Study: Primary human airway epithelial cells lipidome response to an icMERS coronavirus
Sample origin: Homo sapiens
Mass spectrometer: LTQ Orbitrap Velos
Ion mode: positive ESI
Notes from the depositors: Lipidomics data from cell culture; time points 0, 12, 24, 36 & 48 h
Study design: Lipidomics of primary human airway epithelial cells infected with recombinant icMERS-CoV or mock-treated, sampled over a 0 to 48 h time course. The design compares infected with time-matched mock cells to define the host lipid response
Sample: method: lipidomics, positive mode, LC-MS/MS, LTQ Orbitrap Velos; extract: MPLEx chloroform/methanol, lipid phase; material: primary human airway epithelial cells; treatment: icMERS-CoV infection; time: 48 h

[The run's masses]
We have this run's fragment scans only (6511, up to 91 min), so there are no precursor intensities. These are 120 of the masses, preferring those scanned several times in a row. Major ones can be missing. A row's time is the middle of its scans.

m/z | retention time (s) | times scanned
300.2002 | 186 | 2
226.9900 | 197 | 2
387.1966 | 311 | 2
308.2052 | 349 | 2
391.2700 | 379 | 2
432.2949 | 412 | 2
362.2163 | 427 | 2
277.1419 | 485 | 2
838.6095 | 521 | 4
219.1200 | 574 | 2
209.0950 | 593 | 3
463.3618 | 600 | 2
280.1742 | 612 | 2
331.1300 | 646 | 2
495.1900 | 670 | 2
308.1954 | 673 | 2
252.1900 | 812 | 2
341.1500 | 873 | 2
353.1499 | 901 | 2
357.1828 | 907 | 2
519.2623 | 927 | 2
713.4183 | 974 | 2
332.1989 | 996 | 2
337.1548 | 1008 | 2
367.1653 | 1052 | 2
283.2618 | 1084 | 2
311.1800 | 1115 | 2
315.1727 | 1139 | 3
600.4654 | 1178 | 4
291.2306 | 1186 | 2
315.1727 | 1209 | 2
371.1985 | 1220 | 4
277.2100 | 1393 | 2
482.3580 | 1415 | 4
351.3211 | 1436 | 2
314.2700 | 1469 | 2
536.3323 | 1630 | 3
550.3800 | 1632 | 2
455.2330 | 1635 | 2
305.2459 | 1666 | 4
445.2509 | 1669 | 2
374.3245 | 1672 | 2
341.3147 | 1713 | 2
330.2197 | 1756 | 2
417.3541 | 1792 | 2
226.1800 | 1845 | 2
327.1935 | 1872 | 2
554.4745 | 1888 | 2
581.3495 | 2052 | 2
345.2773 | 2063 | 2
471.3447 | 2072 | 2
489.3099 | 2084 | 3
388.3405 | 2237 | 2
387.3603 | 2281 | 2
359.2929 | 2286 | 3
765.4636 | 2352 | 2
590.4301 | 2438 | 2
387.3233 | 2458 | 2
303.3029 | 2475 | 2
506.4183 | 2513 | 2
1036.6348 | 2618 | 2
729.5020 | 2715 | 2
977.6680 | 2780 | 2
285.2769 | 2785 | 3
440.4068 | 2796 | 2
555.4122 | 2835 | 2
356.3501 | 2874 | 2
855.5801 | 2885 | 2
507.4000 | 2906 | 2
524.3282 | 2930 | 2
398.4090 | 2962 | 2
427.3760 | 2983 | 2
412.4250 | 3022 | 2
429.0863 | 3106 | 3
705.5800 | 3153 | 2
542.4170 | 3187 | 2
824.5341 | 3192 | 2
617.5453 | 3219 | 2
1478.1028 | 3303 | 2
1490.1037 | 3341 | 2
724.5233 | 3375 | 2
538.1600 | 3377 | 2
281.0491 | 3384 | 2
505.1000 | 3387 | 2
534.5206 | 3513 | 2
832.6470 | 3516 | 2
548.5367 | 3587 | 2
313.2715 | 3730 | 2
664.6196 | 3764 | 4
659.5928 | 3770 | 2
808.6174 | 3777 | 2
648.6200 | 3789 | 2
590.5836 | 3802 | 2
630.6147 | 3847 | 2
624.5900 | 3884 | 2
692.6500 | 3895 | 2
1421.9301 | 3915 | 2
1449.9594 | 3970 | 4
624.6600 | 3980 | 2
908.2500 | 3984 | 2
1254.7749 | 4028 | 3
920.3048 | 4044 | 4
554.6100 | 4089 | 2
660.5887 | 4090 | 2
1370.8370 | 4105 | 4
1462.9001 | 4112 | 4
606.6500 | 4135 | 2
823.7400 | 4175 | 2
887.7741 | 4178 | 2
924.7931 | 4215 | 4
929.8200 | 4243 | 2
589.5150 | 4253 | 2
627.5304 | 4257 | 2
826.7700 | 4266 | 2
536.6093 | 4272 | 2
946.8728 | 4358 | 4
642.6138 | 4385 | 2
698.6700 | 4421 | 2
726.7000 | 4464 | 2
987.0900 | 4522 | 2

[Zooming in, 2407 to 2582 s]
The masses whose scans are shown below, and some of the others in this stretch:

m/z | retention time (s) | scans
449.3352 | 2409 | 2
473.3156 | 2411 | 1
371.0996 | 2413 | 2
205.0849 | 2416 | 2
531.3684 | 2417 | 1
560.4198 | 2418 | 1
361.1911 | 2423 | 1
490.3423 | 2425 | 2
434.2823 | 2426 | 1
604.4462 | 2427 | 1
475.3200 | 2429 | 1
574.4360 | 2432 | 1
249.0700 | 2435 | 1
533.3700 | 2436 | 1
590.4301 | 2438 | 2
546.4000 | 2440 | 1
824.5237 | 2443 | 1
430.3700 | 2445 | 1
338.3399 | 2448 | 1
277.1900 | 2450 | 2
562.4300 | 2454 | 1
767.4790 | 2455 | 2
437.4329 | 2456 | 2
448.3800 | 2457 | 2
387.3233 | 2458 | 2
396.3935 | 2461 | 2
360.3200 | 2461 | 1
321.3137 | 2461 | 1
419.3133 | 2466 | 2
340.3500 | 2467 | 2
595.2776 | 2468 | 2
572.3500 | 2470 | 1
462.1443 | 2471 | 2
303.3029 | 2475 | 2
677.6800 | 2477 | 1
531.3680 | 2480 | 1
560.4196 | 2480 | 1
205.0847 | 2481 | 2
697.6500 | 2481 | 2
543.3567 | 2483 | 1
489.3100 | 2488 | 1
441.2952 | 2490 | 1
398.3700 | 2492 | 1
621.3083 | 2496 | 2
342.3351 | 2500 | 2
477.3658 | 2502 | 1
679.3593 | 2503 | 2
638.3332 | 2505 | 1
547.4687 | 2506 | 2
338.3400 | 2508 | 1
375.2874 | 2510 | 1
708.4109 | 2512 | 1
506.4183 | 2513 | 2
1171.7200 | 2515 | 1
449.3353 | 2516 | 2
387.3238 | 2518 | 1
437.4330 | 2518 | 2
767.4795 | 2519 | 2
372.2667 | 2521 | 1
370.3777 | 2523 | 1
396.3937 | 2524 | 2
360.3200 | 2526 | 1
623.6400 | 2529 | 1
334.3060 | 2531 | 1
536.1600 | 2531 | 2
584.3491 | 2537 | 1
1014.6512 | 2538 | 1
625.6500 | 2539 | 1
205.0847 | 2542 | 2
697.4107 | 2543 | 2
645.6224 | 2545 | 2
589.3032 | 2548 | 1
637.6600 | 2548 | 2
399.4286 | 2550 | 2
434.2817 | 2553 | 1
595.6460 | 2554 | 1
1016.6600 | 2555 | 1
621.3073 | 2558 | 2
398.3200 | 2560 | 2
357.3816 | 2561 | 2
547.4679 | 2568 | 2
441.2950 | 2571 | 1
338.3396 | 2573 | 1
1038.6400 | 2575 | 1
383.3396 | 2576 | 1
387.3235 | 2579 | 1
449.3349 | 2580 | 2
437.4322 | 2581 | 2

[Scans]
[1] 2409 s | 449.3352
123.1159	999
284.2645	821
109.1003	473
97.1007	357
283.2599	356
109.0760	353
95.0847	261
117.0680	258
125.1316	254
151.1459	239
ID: Tentative composition C26H45N2O4+. This scan alone may not settle the call. Estimated probability 0.77.
Peaks: 95.0847 = C7H11+; 97.1007 = C7H13+; 109.0760 = C6H9N2+; 109.1003 = C8H13+; 123.1159 = C9H15+; 125.1316 = C9H17+; 283.2599 = C18H35O2+ loss of C8H10N2O2

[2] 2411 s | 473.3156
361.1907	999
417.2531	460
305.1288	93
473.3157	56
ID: Likely formula C29H45O3P ([M+H]+, ion C29H46O3P+). Estimated probability 0.70. Class: Benzene and substituted derivatives.
Peaks: 305.1288 = C17H22O3P+ loss of C12H24; 361.1907 = C21H30O3P+ loss of C8H16; 417.2531 = C25H38O3P+ loss of C4H8; 473.3157 = C29H46O3P+ (precursor)

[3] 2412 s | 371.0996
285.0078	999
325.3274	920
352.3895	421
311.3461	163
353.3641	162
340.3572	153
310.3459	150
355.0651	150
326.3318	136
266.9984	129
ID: No confident match or formula.

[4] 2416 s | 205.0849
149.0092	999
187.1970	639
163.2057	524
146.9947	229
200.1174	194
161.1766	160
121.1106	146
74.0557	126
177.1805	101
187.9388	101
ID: Tentative composition C12H13O3+. This scan alone may not settle the call. Much of the strong signal is not assigned to this ion.

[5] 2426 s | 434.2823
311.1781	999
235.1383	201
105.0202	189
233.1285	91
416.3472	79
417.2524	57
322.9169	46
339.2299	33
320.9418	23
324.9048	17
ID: Ranked ion formulas (unconfirmed): C24H40N3O2S+, score 0.17.

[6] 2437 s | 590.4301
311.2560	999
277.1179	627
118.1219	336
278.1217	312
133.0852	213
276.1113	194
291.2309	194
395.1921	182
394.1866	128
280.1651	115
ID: Small ions: 118.1219 C6H16NO+.

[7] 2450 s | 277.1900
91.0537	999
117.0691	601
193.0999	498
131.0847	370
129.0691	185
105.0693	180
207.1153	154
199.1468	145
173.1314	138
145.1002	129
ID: Small ions: 173.1314 C13H17+, 145.1002 C11H13+, 131.0847 C10H11+, 129.0691 C10H9+, 117.0691 C9H9+, 105.0693 C8H9+, 91.0537 C7H7+. Ranked ion formulas (unconfirmed): C16H25N2O2+, score 0.17. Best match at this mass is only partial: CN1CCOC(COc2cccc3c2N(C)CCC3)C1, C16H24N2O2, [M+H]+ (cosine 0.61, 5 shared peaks).

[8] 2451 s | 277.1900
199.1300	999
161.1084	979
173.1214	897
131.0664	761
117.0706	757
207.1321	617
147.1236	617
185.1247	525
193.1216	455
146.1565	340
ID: Not annotated.

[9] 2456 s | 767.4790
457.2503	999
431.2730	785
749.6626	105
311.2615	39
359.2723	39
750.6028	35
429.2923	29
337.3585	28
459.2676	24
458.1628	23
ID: Tentative composition C40H73NaO10P+. This scan alone may not settle the call.

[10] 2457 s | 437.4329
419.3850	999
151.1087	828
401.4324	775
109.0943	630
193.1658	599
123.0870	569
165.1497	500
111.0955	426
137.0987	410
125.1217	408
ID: Ion formula C29H57O2+; adduct and structure open. This scan alone may not settle the call. Much of the strong signal is not assigned to this ion.

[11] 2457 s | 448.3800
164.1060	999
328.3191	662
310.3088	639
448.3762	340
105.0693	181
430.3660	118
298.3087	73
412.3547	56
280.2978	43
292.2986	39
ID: Small ions: 105.0693 C8H9+. Ranked ion formulas (unconfirmed): C25H54NO3S+, score 0.21.

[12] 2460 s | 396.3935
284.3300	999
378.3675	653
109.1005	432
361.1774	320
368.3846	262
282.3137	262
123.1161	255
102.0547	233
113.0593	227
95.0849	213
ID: Small ions: 123.1161 C9H15+, 113.0593 C6H9O2+, 109.1005 C8H13+, 102.0547 C4H8NO2+, 95.0849 C7H11+.

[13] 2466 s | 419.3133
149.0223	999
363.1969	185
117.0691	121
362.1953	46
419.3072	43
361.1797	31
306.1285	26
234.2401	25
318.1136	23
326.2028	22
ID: Tentatively Diisononyl phthalate, CC(C)CCCCCCOC(=O)c1ccccc1C(=O)OCCCCCCC(C)C or a related isomer (C26H42O4, [M+H]+). Estimated probability 0.60.
Chance of each structure for C26H42O4 [M+H]+: Diisononyl phthalate, CC(C)CCCCCCOC(=O)c1ccccc1C(=O)OCCCCCCC(C)C, p=13%; Octyl decyl phthalate, CCCCCCCCCCOC(=O)c1ccccc1C(=O)OCCCCCCCC, p=6%; 2-O-(5-methylhexyl) 1-O-undecyl benzene-1,2-dicarboxylate, CCCCCCCCCCCOC(=O)c1ccccc1C(=O)OCCCCC(C)C, p=4%; 1-O-dodecyl 2-O-(4-methylpentyl) benzene-1,2-dicarboxylate, CCCCCCCCCCCCOC(=O)c1ccccc1C(=O)OCCCC(C)C, p=4%; Dinonyl phthalate, CCCCCCCCCOC(=O)c1ccccc1C(=O)OCCCCCCCCC, p=4%; not listed, p=69%
Peaks: 117.0691 = C9H9+; 149.0223 = C8H5O3+

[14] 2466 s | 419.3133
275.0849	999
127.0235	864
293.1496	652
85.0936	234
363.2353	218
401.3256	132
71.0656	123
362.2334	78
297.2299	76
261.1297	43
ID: Ion formula C26H43O4+; adduct and structure open. This scan alone may not settle the call. Much of the strong signal is not assigned to this ion.

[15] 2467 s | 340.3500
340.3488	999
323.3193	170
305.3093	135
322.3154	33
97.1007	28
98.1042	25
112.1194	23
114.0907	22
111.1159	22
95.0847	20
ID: Small ions: 114.0907 C6H12NO+, 111.1159 C8H15+, 97.1007 C7H13+, 95.0847 C7H11+.

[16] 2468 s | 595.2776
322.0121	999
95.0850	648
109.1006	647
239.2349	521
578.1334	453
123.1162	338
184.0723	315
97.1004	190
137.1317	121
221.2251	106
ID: Small ions: 137.1317 C10H17+, 123.1162 C9H15+, 109.1006 C8H13+, 97.1004 C7H13+, 95.0850 C7H11+. Ranked ion formulas (unconfirmed): C36H39N2O6+, score 0.08.

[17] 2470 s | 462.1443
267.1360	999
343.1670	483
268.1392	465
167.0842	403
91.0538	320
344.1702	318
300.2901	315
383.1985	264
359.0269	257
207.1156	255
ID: Small ions: 91.0538 C7H7+.

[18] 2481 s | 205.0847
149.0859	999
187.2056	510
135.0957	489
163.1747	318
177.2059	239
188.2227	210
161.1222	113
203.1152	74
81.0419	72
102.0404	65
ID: Ion formula C12H13O3+; adduct and structure open. This scan alone may not settle the call. Much of the strong signal is not assigned to this ion.

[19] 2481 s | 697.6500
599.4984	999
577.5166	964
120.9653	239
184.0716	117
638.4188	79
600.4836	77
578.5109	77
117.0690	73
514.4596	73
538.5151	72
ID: Likely inorganic or metal-containing ion. Estimated probability 0.80.

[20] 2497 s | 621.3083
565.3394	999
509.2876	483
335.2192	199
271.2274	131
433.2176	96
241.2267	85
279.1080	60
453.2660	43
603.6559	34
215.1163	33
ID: Ion formula C33H51O7P2+; adduct and structure open. This scan alone may not settle the call.

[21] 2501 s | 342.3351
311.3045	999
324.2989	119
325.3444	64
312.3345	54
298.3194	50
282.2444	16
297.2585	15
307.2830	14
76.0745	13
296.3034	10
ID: Tentative composition C21H44NO2+. Much of the strong signal is not assigned to this ion.

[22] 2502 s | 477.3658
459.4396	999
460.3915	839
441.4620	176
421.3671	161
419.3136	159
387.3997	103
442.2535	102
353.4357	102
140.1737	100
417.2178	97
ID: Tentative composition C28H49N2O4+. This scan alone may not settle the call. Much of the strong signal is not assigned to this ion.

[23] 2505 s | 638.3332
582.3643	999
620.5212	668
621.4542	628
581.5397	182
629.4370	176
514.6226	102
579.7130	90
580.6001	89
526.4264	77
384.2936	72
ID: Tentative composition C33H54NO7P2+. This ion alone may not settle the call. Much of the strong signal is not assigned to this ion.

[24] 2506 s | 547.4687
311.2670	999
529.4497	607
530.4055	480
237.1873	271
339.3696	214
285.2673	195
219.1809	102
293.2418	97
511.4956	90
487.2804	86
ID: Ion formula C35H63O4+; adduct and structure open. This scan alone may not settle the call. Much of the strong signal is not assigned to this ion.

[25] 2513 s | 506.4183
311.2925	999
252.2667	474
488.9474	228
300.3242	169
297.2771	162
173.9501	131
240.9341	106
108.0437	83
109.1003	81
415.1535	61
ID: Small ions: 109.1003 C8H13+. Ranked ion formulas (unconfirmed): C31H56NO4+, score 0.37.

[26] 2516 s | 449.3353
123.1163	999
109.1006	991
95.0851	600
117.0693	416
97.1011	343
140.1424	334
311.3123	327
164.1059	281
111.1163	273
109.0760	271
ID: Ranked ion formulas (unconfirmed): C26H45N2O4+, score 0.67. If right, neutral C26H44N2O4, [M+H]+. If C26H45N2O4+: assigned ions: 164.1059 C10H14NO+, 140.1424 C9H18N+, 123.1163 C9H15+, 117.0693 C9H9+, 111.1163 C8H15+, 109.1006 C8H13+, 109.0760 C6H9N2+, 97.1011 C7H13+, 95.0851 C7H11+.

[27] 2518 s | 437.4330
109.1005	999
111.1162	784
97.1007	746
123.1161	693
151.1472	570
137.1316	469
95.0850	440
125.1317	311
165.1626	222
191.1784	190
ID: Likely formula C29H56O2 ([M+H]+, ion C29H57O2+). Estimated probability 0.86.
Peaks: 95.0850 = C7H11+; 97.1007 = C7H13+; 109.1005 = C8H13+; 111.1162 = C8H15+; 123.1161 = C9H15+; 125.1317 = C9H17+; 137.1316 = C10H17+; 151.1472 = C11H19+; 165.1626 = C12H21+; 191.1784 = C14H23+

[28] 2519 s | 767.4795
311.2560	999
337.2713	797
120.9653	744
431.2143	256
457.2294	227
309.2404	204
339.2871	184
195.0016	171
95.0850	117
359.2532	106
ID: Likely formula C40H73O10P ([M+Na]+, ion C40H73NaO10P+). Estimated probability 0.83.
Peaks: 95.0850 = C7H11+; 195.0016 = C3H9NaO6P+; 309.2404 = C19H33O3+; 311.2560 = C19H35O3+; 339.2871 = C21H39O3+; 359.2532 = C21H36NaO3+; 457.2294 = C21H39NaO7P+

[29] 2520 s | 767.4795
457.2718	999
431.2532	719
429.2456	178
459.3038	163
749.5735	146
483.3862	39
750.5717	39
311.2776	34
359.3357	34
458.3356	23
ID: Tentative composition C40H73NaO10P+. This scan alone may not settle the call.

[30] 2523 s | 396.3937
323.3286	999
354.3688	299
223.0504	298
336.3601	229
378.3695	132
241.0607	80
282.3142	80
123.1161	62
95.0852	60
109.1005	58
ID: Small ions: 123.1161 C9H15+, 109.1005 C8H13+, 95.0852 C7H11+.

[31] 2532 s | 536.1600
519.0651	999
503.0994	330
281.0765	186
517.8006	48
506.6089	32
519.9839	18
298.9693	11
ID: Likely siloxane background ion. This scan alone may not settle the call. Estimated probability 0.93.

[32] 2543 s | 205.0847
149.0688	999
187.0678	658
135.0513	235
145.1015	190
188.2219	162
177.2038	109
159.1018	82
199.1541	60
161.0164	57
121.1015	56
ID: Ion formula C12H13O3+; adduct and structure open. This scan alone may not settle the call. Much of the strong signal is not assigned to this ion.

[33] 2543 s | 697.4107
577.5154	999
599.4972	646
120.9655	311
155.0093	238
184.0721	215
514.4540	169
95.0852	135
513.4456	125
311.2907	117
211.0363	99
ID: Small ions: 95.0852 C7H11+.

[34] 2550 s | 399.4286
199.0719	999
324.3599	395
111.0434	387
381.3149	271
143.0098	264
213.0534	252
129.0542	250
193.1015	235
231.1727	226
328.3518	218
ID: Small ions: 129.0542 C6H9O3+.

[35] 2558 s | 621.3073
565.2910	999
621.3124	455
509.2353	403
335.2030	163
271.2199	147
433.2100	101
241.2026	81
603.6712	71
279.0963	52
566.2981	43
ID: Ion formula C33H51O7P2+; adduct and structure open. This scan alone may not settle the call.

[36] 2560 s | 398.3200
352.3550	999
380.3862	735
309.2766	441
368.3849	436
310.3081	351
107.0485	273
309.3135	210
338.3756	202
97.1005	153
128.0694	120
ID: Small ions: 97.1005 C7H13+.

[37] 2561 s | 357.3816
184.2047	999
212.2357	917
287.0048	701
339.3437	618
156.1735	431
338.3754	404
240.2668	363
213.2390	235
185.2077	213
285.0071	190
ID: Small ions: 156.1735 C10H22N+.

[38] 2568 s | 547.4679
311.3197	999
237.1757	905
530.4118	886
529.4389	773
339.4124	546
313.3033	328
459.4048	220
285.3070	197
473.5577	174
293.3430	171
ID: Ion formula C35H63O4+; adduct and structure open. This scan alone may not settle the call. Much of the strong signal is not assigned to this ion.

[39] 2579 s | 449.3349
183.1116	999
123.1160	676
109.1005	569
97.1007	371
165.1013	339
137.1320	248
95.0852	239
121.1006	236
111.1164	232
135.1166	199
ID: Ranked ion formulas (unconfirmed): C26H45N2O4+, score 0.61. If right, neutral C26H44N2O4, [M+H]+. If C26H45N2O4+: fragment formulas: 183.1116 C9H15N2O2+, 165.1013 C9H13N2O+, 137.1320 C10H17+, 135.1166 C10H15+, 123.1160 C9H15+, 121.1006 C9H13+, 111.1164 C8H15+, 109.1005 C8H13+, 97.1007 C7H13+, 95.0852 C7H11+.

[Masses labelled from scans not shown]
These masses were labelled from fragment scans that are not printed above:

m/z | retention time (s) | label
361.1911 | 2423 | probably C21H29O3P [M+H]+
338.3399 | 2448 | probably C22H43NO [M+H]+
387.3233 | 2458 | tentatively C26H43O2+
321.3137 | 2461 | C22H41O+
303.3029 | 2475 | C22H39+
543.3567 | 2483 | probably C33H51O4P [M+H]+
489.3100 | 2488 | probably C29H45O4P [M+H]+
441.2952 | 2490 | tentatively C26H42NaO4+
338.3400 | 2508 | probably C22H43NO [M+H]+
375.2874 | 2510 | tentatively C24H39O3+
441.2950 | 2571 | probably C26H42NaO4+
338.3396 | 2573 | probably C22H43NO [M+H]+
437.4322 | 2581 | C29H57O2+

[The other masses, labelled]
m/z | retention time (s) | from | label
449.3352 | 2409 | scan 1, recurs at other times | tentatively C26H45N2O4+ (perhaps background, or a peak's tail)
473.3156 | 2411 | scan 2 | probably C29H45O3P [M+H]+
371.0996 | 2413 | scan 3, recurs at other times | unknown (perhaps background, or a peak's tail)
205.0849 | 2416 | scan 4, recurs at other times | tentatively C12H13O3+ (the spectrum may be mixed) (perhaps background, or a peak's tail)
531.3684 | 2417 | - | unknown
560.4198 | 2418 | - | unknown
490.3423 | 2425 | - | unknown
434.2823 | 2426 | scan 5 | unknown
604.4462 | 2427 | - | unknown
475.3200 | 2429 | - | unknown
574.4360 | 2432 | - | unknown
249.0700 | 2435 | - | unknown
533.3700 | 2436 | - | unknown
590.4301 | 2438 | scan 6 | unknown
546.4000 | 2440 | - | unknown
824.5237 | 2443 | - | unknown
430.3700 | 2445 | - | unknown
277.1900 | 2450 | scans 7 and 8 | unknown
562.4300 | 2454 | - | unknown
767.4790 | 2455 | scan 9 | tentatively C40H73NaO10P+
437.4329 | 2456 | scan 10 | probably C29H57O2+ (the spectrum may be mixed)
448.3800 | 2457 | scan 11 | unknown
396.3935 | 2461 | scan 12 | unknown
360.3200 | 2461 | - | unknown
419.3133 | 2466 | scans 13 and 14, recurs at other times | tentatively Diisononyl phthalate or an isomer, C26H42O4 [M+H]+, usually a lab contaminant (perhaps background, or a peak's tail)
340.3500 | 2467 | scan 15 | unknown
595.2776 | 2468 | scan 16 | unknown
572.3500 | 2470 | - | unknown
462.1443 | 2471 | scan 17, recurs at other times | unknown (perhaps background, or a peak's tail)
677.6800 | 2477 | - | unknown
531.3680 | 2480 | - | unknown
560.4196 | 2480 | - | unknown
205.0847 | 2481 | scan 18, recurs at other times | probably C12H13O3+ (the spectrum may be mixed) (perhaps background, or a peak's tail)
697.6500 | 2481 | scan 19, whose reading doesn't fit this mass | unknown
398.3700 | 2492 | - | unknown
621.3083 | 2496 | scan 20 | probably C33H51O7P2+
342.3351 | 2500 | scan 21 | tentatively C21H44NO2+ (the spectrum may be mixed)
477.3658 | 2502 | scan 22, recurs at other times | tentatively C28H49N2O4+ (the spectrum may be mixed) (perhaps background, or a peak's tail)
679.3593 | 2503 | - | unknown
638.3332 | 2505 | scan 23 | tentatively C33H54NO7P2+ (the spectrum may be mixed)
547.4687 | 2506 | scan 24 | probably C35H63O4+ (the spectrum may be mixed)
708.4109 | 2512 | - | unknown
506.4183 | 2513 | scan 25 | unknown
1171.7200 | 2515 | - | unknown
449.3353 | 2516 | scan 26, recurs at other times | unknown (perhaps background, or a peak's tail)
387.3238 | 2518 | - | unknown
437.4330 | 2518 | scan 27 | probably C29H56O2 [M+H]+
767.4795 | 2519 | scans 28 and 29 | probably C40H73O10P [M+Na]+
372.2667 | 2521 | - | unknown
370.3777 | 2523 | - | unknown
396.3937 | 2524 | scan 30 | unknown
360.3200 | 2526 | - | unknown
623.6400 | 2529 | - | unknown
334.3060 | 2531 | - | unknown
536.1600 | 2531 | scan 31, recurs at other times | probably a siloxane background ion (perhaps background, or a peak's tail)
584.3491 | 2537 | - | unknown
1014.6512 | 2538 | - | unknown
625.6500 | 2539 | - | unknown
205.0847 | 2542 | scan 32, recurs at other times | probably C12H13O3+ (the spectrum may be mixed) (perhaps background, or a peak's tail)
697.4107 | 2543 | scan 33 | unknown
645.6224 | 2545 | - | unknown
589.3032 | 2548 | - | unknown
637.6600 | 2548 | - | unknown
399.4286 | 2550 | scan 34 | unknown
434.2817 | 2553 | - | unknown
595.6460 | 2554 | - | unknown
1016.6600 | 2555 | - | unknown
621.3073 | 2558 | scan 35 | probably C33H51O7P2+
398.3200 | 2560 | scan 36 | unknown
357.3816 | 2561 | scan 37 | unknown
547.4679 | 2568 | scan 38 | probably C35H63O4+ (the spectrum may be mixed)
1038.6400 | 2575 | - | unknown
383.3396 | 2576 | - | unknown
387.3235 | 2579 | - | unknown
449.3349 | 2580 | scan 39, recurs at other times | unknown (perhaps background, or a peak's tail)